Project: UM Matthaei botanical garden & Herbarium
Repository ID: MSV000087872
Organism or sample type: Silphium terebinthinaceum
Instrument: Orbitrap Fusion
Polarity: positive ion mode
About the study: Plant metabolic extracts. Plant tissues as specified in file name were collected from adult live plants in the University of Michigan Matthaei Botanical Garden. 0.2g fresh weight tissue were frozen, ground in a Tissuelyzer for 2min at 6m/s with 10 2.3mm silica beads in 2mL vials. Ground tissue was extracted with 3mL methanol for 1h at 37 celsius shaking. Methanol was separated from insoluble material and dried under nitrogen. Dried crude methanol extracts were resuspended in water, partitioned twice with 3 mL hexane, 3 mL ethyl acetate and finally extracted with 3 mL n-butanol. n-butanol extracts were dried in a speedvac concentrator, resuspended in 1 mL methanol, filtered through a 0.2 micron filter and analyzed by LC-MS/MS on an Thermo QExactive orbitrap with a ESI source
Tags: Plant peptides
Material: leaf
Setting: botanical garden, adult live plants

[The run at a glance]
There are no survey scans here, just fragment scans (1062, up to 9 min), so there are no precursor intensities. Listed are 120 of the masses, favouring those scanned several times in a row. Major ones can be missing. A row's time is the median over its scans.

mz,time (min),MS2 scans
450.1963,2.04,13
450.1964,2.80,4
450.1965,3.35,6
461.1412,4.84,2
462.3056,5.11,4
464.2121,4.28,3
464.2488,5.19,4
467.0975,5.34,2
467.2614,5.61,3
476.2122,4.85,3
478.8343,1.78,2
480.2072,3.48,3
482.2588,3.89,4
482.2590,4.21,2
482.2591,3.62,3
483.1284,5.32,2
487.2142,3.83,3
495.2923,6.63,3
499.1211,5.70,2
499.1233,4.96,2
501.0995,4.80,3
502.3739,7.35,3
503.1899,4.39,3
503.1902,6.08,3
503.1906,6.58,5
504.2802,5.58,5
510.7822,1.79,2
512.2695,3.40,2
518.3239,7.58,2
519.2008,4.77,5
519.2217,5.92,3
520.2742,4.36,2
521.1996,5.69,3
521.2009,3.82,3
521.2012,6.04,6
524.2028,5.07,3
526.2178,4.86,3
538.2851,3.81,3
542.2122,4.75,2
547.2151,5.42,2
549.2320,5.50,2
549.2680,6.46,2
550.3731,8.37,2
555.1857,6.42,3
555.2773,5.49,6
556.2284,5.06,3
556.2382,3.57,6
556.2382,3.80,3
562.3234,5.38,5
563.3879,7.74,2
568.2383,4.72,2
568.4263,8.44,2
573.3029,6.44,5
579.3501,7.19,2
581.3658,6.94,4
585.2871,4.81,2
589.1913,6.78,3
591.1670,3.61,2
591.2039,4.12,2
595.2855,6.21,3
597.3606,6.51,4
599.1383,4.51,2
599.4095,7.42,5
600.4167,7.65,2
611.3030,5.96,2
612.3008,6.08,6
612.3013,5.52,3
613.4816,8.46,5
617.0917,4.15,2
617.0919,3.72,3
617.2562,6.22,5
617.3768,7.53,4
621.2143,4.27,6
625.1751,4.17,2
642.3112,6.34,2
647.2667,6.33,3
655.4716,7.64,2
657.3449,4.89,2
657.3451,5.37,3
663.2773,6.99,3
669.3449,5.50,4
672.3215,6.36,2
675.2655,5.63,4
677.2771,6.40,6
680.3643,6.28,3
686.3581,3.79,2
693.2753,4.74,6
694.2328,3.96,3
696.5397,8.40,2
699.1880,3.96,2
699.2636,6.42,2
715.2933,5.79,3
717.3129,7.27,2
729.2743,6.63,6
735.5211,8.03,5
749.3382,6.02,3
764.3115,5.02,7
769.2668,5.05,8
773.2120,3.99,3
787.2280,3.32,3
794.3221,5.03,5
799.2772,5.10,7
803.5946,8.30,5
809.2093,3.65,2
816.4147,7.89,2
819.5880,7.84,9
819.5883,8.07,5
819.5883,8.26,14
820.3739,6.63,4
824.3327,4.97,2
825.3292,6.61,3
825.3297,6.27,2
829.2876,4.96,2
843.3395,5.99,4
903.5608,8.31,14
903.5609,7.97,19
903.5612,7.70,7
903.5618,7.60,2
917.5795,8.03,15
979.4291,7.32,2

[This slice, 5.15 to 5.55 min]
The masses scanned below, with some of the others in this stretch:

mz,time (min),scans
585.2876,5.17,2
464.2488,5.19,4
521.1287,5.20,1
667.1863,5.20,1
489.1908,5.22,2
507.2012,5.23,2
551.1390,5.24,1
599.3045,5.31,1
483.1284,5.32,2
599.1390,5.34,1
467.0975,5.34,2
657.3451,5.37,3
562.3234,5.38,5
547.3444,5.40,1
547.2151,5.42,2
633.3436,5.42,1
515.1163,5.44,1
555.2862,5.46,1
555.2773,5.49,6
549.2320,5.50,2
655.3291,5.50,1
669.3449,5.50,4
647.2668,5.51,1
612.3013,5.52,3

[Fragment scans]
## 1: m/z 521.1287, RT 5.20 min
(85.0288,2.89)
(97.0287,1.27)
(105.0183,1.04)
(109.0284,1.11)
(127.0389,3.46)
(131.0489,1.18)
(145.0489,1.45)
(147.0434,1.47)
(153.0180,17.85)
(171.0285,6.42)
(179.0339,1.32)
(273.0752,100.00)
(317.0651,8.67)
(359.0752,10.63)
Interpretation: Likely formula C24H24O13 ([M+H]+, ion C24H25O13+). (p = 0.95). Class: Flavonoids.
Chance of each structure for C24H24O13 [M+H]+: 0.48 O=C(O)CC(=O)OCC1OC(Oc2cc(O)c3c(c2)OC(c2ccc(O)cc2)CC3=O)C(O)C(O)C1O; 0.04 O=C(O)CC(=O)OCC1OC(Oc2ccc(C3CC(=O)c4c(O)cc(O)cc4O3)cc2)C(O)C(O)C1O (in silico); 0.48 none of these
Peaks: 153.0180 C7H5O4+; 171.0285 C7H7O5+; 273.0752 C15H13O5+; 317.0651 C16H13O7+; 359.0752 C18H15O8+ (C6H10O5 lost)

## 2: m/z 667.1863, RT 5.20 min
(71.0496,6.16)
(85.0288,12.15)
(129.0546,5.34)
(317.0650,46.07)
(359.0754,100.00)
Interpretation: Likely formula C30H34O17 ([M+H]+, ion C30H35O17+). (p = 0.74). Class: Flavonoids.
Peaks: 71.0496 C4H7O+; 85.0288 C4H5O2+; 129.0546 C6H9O3+; 317.0650 C16H13O7+; 359.0754 C18H15O8+

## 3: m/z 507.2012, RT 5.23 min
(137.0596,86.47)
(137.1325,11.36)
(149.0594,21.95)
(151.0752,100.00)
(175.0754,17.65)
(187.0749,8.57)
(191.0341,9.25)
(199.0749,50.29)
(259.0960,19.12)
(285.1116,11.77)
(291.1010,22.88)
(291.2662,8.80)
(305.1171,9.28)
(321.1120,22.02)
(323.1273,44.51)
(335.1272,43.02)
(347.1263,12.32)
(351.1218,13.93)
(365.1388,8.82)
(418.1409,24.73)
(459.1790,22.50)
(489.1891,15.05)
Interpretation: Likely formula C29H30O8 ([M+H]+, ion C29H31O8+). (p = 0.77).
Peaks: 137.0596 C8H9O2+; 137.1325 C10H17+; 149.0594 C9H9O2+; 151.0752 C9H11O2+; 175.0754 C11H11O2+; 187.0749 C12H11O2+; 191.0341 C10H7O4+; 199.0749 C13H11O2+; 259.0960 C15H15O4+; 285.1116 C17H17O4+; 291.1010 C19H15O3+; 305.1171 C20H17O3+; 321.1120 C20H17O4+ (C9H14O4 lost); 323.1273 C20H19O4+ (C9H12O4 lost); 335.1272 C21H19O4+ (C8H12O4 lost); 351.1218 C21H19O5+ (C8H12O3 lost); 365.1388 C22H21O5+ (C7H10O3 lost); 418.1409 C25H22O6+•; 459.1790 C28H27O6+ (CH4O2 lost); 489.1891 C29H29O7+ (H2O lost)

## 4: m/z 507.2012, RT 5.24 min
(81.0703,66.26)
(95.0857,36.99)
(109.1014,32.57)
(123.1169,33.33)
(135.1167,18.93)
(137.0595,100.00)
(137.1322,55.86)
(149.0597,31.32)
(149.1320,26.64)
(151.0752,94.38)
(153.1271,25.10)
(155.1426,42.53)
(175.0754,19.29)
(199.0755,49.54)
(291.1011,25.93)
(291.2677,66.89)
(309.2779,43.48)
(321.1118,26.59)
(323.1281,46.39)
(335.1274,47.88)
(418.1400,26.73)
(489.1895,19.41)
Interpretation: Likely formula C29H30O8 ([M+H]+, ion C29H31O8+). A better scan would help confirm this. (p = 0.74).
Peaks: 81.0703 C6H9+; 95.0857 C7H11+; 109.1014 C8H13+; 123.1169 C9H15+; 135.1167 C10H15+; 137.0595 C8H9O2+; 137.1322 C10H17+; 149.0597 C9H9O2+; 149.1320 C11H17+; 151.0752 C9H11O2+; 153.1271 C10H17O+; 155.1426 C10H19O+; 175.0754 C11H11O2+; 199.0755 C13H11O2+; 291.1011 C19H15O3+; 321.1118 C20H17O4+ (C9H14O4 lost); 323.1281 C20H19O4+ (C9H12O4 lost); 335.1274 C21H19O4+ (C8H12O4 lost); 418.1400 C25H22O6+•; 489.1895 C29H29O7+ (H2O lost)

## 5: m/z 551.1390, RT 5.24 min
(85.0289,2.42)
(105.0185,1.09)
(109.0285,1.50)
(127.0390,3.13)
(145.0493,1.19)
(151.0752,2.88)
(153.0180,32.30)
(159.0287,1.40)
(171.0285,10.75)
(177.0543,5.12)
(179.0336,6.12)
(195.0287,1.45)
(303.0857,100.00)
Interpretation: Likely formula C25H26O14 ([M+H]+, ion C25H27O14+). (p = 0.99). Class: Flavonoids.
Chance of each structure for C25H26O14 [M+H]+: 0.19 COc1ccc(C2CC(=O)c3c(O)cc(OC4OC(COC(=O)CC(=O)O)C(O)C(O)C4O)cc3O2)cc1O (in silico); 0.81 none of these
Peaks: 153.0180 C7H5O4+; 171.0285 C7H7O5+; 177.0543 C10H9O3+; 179.0336 C9H7O4+; 303.0857 C16H15O6+

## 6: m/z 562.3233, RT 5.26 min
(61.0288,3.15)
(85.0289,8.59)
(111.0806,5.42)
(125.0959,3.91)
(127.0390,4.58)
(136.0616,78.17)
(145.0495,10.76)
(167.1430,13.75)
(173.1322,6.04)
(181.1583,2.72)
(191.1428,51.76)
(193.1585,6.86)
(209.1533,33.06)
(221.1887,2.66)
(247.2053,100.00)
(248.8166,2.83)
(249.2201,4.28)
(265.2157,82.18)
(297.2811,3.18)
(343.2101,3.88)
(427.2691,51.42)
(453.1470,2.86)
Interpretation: Likely formula C27H44O11 ([M+NH4]+, ion C27H48NO11+). A better scan would help confirm this. (p = 0.73).
Peaks: 85.0289 C4H5O2+; 111.0806 C7H11O+; 127.0390 C6H7O3+; 145.0495 C6H9O4+; 167.1430 C11H19O+; 173.1322 C13H17+; 191.1428 C13H19O+; 193.1585 C13H21O+; 209.1533 C13H21O2+; 247.2053 C17H27O+; 265.2157 C17H29O2+; 427.2691 C23H39O7+ (C4H9NO4 lost)

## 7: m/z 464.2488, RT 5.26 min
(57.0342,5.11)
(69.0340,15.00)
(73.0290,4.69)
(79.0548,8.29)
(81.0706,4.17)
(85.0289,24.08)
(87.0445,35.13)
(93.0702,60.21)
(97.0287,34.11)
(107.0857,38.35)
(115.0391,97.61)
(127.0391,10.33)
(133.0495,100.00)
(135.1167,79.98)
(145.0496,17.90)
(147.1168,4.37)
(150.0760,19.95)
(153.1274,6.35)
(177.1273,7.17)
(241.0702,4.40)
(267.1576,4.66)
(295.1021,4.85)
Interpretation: Likely formula C21H34O10 ([M+NH4]+, ion C21H38NO10+). (p = 1.00). Class: Prenol lipids.
Chance of each structure for C21H34O10 [M+NH4]+: 0.07 CC1(C)C2CC=C(COC3OC(COC4OCC(O)(CO)C4O)C(O)C(O)C3O)C1C2; 0.06 CC1(C)C2CC=C(COC3OC(COC4OC(CO)C(O)C4O)C(O)C(O)C3O)C1C2; 0.06 CC1(C)C2C=C(COC3OC(COC4OCC(O)(CO)C4O)C(O)C(O)C3O)CC1C2; 0.05 CC1(C)C2CC=C(COC3OC(COC4OCC(O)C(O)C4O)C(O)C(O)C3O)C1C2; 0.76 none of these
Peaks: 57.0342 C3H5O+; 69.0340 C4H5O+; 73.0290 C3H5O2+; 79.0548 C6H7+; 81.0706 C6H9+; 85.0289 C4H5O2+; 87.0445 C4H7O2+; 93.0702 C7H9+; 97.0287 C5H5O2+; 107.0857 C8H11+; 115.0391 C5H7O3+; 127.0391 C6H7O3+; 133.0495 C5H9O4+; 135.1167 C10H15+; 145.0496 C6H9O4+; 147.1168 C11H15+; 150.0760 C5H12NO4+; 153.1274 C10H17O+; 177.1273 C12H17O+; 241.0702 C11H13O6+; 295.1021 C11H19O9+ (C10H19NO lost)

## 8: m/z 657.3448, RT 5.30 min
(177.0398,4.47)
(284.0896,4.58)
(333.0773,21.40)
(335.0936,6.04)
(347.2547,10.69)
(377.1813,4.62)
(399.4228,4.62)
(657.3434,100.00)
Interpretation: Best ion formula, uncertain: C31H54NaO13+.

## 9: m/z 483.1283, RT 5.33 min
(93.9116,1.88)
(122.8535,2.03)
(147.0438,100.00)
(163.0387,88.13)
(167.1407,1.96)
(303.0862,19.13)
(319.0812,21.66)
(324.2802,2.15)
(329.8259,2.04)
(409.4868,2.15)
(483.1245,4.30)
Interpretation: The ion is C25H23O10+. (p = 1.00).
Peaks: 147.0438 C9H7O2+; 163.0387 C9H7O3+; 303.0862 C16H15O6+ (C9H8O4 lost); 319.0812 C16H15O7+ (C9H8O3 lost); 483.1245 C25H23O10+ (precursor)

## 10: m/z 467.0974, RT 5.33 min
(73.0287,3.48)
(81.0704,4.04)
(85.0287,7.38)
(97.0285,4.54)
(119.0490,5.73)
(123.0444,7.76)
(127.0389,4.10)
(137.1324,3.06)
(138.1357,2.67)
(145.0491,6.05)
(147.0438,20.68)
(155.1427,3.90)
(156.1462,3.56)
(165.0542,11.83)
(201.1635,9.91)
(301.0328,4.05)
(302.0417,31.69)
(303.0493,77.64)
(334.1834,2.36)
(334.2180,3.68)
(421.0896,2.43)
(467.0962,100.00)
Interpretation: Low-mass fragments fit 155.1427 C10H19O+, 145.0491 C6H9O4+, 127.0389 C6H7O3+, 123.0444 C7H7O2+, 97.0285 C5H5O2+, 85.0287 C4H5O2+. Candidate ion formulas, none certain: C16H25N2O10P2+, score 0.14.

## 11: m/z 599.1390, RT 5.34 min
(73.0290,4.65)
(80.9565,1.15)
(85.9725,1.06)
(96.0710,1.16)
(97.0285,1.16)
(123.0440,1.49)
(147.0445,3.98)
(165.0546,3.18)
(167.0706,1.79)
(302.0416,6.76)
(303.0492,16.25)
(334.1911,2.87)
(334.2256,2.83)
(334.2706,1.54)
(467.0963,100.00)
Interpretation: Likely formula C29H26O14 ([M+H]+, ion C29H27O14+). (p = 0.98). Class: Flavonoids.
Peaks: 73.0290 C3H5O2+; 303.0492 C15H11O7+; 467.0963 C24H19O10+ (C5H8O4 lost)

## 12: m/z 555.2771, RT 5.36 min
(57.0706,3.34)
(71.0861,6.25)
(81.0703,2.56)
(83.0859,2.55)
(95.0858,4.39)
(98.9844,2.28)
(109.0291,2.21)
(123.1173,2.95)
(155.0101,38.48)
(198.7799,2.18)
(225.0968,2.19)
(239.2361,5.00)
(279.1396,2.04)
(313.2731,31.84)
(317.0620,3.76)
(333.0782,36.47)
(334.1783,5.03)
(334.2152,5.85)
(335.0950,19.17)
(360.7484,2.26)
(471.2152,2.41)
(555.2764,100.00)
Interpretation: Likely formula C26H44O11 ([M+Na]+, ion C26H44NaO11+). (p = 0.74).
Peaks: 57.0706 C4H9+; 71.0861 C5H11+; 81.0703 C6H9+; 83.0859 C6H11+; 95.0858 C7H11+; 109.0291 C6H5O2+; 123.1173 C9H15+; 225.0968 C8H17O7+; 239.2361 C16H31O+; 313.2731 C19H37O3+; 333.0782 C11H18NaO10+; 335.0950 C11H20NaO10+; 555.2764 C26H44NaO11+ (precursor)

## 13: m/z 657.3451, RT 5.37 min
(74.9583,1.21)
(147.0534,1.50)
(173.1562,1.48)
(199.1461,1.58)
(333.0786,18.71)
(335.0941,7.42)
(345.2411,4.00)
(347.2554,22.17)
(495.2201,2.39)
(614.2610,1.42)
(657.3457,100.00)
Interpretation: Best ion formula, uncertain: C31H54NaO13+. (p = 0.66).
Peaks: 333.0786 C11H18NaO10+; 335.0941 C11H20NaO10+; 347.2554 C20H36NaO3+; 495.2201 C23H36NaO10+ (C8H18O3 lost); 657.3457 C31H54NaO13+ (precursor)

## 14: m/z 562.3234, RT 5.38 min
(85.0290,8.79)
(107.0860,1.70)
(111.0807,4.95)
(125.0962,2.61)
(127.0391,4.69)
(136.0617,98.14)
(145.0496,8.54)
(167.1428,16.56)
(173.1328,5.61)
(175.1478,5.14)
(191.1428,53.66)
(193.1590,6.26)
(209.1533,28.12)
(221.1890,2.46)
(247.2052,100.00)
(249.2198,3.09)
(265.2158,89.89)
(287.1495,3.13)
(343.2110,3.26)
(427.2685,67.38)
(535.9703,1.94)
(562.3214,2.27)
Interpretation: Low-mass fragments fit 173.1328 C13H17+, 167.1428 C11H19O+, 145.0496 C6H9O4+, 136.0617 C5H6N5+.

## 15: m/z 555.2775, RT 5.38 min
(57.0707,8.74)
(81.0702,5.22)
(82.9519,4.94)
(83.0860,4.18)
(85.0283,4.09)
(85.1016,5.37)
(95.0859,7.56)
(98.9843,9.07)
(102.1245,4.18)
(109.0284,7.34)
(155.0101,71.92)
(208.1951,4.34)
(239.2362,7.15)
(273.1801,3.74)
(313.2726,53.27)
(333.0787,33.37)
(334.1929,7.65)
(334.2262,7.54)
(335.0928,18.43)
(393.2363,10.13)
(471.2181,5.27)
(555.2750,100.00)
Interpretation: Likely formula C26H44O11 ([M+Na]+, ion C26H44NaO11+). (p = 0.73).
Peaks: 57.0707 C4H9+; 81.0702 C6H9+; 83.0860 C6H11+; 85.0283 C4H5O2+; 85.1016 C6H13+; 95.0859 C7H11+; 109.0284 C6H5O2+; 239.2362 C16H31O+; 313.2726 C19H37O3+; 333.0787 C11H18NaO10+; 555.2750 C26H44NaO11+ (precursor)

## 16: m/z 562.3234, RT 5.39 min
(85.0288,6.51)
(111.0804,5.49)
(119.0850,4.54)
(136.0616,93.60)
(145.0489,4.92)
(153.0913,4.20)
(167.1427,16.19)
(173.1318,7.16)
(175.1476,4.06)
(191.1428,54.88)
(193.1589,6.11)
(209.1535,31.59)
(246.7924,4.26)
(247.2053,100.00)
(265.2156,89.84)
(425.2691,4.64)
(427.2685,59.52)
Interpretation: Low-mass fragments fit 167.1427 C11H19O+, 136.0616 C5H6N5+, 111.0804 C7H11O+, 85.0288 C4H5O2+. Candidate ion formulas, none certain: C28H44N5O7+, score 0.09.

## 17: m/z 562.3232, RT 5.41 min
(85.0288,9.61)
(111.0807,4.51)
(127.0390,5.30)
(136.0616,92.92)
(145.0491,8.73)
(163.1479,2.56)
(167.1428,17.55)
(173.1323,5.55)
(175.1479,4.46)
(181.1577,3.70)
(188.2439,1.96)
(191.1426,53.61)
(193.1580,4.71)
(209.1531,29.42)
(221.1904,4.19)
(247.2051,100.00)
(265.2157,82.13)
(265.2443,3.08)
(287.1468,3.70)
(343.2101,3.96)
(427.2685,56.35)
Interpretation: Best ion formula, uncertain: C27H48NO11+. A better scan would help confirm this. (p = 0.64).
Peaks: 85.0288 C4H5O2+; 111.0807 C7H11O+; 127.0390 C6H7O3+; 145.0491 C6H9O4+; 167.1428 C11H19O+; 173.1323 C13H17+; 175.1479 C13H19+; 191.1426 C13H19O+; 193.1580 C13H21O+; 209.1531 C13H21O2+; 221.1904 C15H25O+; 247.2051 C17H27O+; 265.2157 C17H29O2+; 427.2685 C23H39O7+ (C4H9NO4 lost)

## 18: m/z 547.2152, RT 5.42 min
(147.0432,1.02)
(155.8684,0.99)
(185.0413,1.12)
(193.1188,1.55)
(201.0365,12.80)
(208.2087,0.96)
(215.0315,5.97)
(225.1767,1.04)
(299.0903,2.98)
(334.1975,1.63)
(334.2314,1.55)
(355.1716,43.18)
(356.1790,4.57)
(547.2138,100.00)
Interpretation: Likely formula C26H36O11 ([M+Na]+, ion C26H36NaO11+). (p = 0.96). Class: Fatty Acyls.
Peaks: 201.0365 C6H10NaO6+; 215.0315 C10H8NaO4+; 299.0903 C17H15O5+; 355.1716 C16H28NaO7+ (C10H8O4 lost); 547.2138 C26H36NaO11+ (precursor)

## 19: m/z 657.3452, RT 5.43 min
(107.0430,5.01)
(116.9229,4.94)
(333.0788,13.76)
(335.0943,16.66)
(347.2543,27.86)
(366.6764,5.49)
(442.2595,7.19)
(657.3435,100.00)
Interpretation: Best ion formula, uncertain: C31H54NaO13+.

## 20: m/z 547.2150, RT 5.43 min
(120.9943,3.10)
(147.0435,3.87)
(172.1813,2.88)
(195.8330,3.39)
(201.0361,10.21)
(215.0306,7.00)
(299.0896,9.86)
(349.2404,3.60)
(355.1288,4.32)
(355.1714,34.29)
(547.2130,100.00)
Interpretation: Likely formula C26H36O11 ([M+Na]+, ion C26H36NaO11+).

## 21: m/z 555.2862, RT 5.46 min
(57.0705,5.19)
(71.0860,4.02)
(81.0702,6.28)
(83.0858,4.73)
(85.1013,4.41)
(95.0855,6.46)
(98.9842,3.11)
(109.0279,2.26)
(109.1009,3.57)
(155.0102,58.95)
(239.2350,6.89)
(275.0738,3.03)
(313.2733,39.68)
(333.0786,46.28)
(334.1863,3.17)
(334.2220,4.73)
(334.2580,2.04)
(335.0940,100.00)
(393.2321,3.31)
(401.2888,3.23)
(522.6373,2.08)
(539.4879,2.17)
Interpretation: Low-mass fragments fit 95.0855 C7H11+, 81.0702 C6H9+.

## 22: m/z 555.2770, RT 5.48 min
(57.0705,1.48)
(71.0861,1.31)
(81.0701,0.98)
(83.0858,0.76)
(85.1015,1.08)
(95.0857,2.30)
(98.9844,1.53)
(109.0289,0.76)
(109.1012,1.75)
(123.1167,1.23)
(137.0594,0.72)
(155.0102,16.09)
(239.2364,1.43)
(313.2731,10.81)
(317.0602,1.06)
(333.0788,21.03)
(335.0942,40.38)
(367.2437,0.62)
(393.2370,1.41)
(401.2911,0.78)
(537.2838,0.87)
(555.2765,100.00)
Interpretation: Likely formula C26H44O11 ([M+Na]+, ion C26H44NaO11+). (p = 0.74).
Peaks: 95.0857 C7H11+; 109.1012 C8H13+; 313.2731 C19H37O3+; 333.0788 C11H18NaO10+; 335.0942 C11H20NaO10+; 555.2765 C26H44NaO11+ (precursor)

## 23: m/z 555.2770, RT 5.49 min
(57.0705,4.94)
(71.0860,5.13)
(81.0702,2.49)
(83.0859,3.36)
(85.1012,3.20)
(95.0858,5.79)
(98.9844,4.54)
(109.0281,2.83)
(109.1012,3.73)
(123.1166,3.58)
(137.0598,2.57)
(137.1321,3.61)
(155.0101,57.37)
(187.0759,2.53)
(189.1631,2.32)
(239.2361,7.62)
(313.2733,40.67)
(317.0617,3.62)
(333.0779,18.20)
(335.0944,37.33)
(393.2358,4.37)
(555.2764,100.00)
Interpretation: Likely formula C26H44O11 ([M+Na]+, ion C26H44NaO11+). (p = 0.74).
Peaks: 57.0705 C4H9+; 71.0860 C5H11+; 81.0702 C6H9+; 83.0859 C6H11+; 85.1012 C6H13+; 95.0858 C7H11+; 109.0281 C6H5O2+; 109.1012 C8H13+; 123.1166 C9H15+; 137.0598 C8H9O2+; 137.1321 C10H17+; 187.0759 C12H11O2+; 189.1631 C14H21+; 239.2361 C16H31O+; 313.2733 C19H37O3+; 335.0944 C11H20NaO10+; 555.2764 C26H44NaO11+ (precursor)

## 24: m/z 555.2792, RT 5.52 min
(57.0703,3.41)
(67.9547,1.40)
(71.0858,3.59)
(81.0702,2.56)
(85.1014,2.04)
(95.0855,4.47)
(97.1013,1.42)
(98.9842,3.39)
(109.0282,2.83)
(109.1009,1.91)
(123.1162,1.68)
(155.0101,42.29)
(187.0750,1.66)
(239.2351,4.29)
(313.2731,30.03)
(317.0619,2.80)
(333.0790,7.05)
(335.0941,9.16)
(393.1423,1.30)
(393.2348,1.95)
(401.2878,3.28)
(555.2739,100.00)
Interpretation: Low-mass fragments fit 109.0282 C6H5O2+, 95.0855 C7H11+, 81.0702 C6H9+, 71.0858 C5H11+.

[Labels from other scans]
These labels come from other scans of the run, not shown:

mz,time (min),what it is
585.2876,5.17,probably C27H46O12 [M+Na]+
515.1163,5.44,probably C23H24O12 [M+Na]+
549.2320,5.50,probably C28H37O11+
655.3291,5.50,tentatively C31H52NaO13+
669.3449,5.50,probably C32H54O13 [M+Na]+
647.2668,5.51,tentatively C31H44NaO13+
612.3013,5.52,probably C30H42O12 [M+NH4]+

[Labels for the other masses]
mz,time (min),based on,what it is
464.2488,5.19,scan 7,probably C21H34O10 [M+NH4]+
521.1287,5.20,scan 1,probably C24H24O13 [M+H]+
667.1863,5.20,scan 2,probably C30H34O17 [M+H]+
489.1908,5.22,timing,probably [M+H-H2O]+ of the molecule that gives 507.2012 (C29H30O8)
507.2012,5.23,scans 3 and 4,probably C29H30O8 [M+H]+
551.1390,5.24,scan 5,probably C25H26O14 [M+H]+
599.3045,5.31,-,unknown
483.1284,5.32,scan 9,C25H23O10+
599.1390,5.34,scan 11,probably C29H26O14 [M+H]+
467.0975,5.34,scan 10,unknown
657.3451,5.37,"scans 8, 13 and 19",tentatively C31H54NaO13+
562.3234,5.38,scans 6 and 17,probably C27H44O11 [M+NH4]+
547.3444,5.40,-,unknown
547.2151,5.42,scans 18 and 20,probably C26H36O11 [M+Na]+
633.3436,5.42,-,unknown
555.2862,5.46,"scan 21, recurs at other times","unknown (perhaps background, or a peak's tail)"
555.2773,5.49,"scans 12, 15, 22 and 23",probably C26H44O11 [M+Na]+

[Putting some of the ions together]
- At 5.23 min, 2 masses probably come from one molecule, C29H30O8: 507.2012 [M+H]+ and 489.1908 [M+H-H2O]+.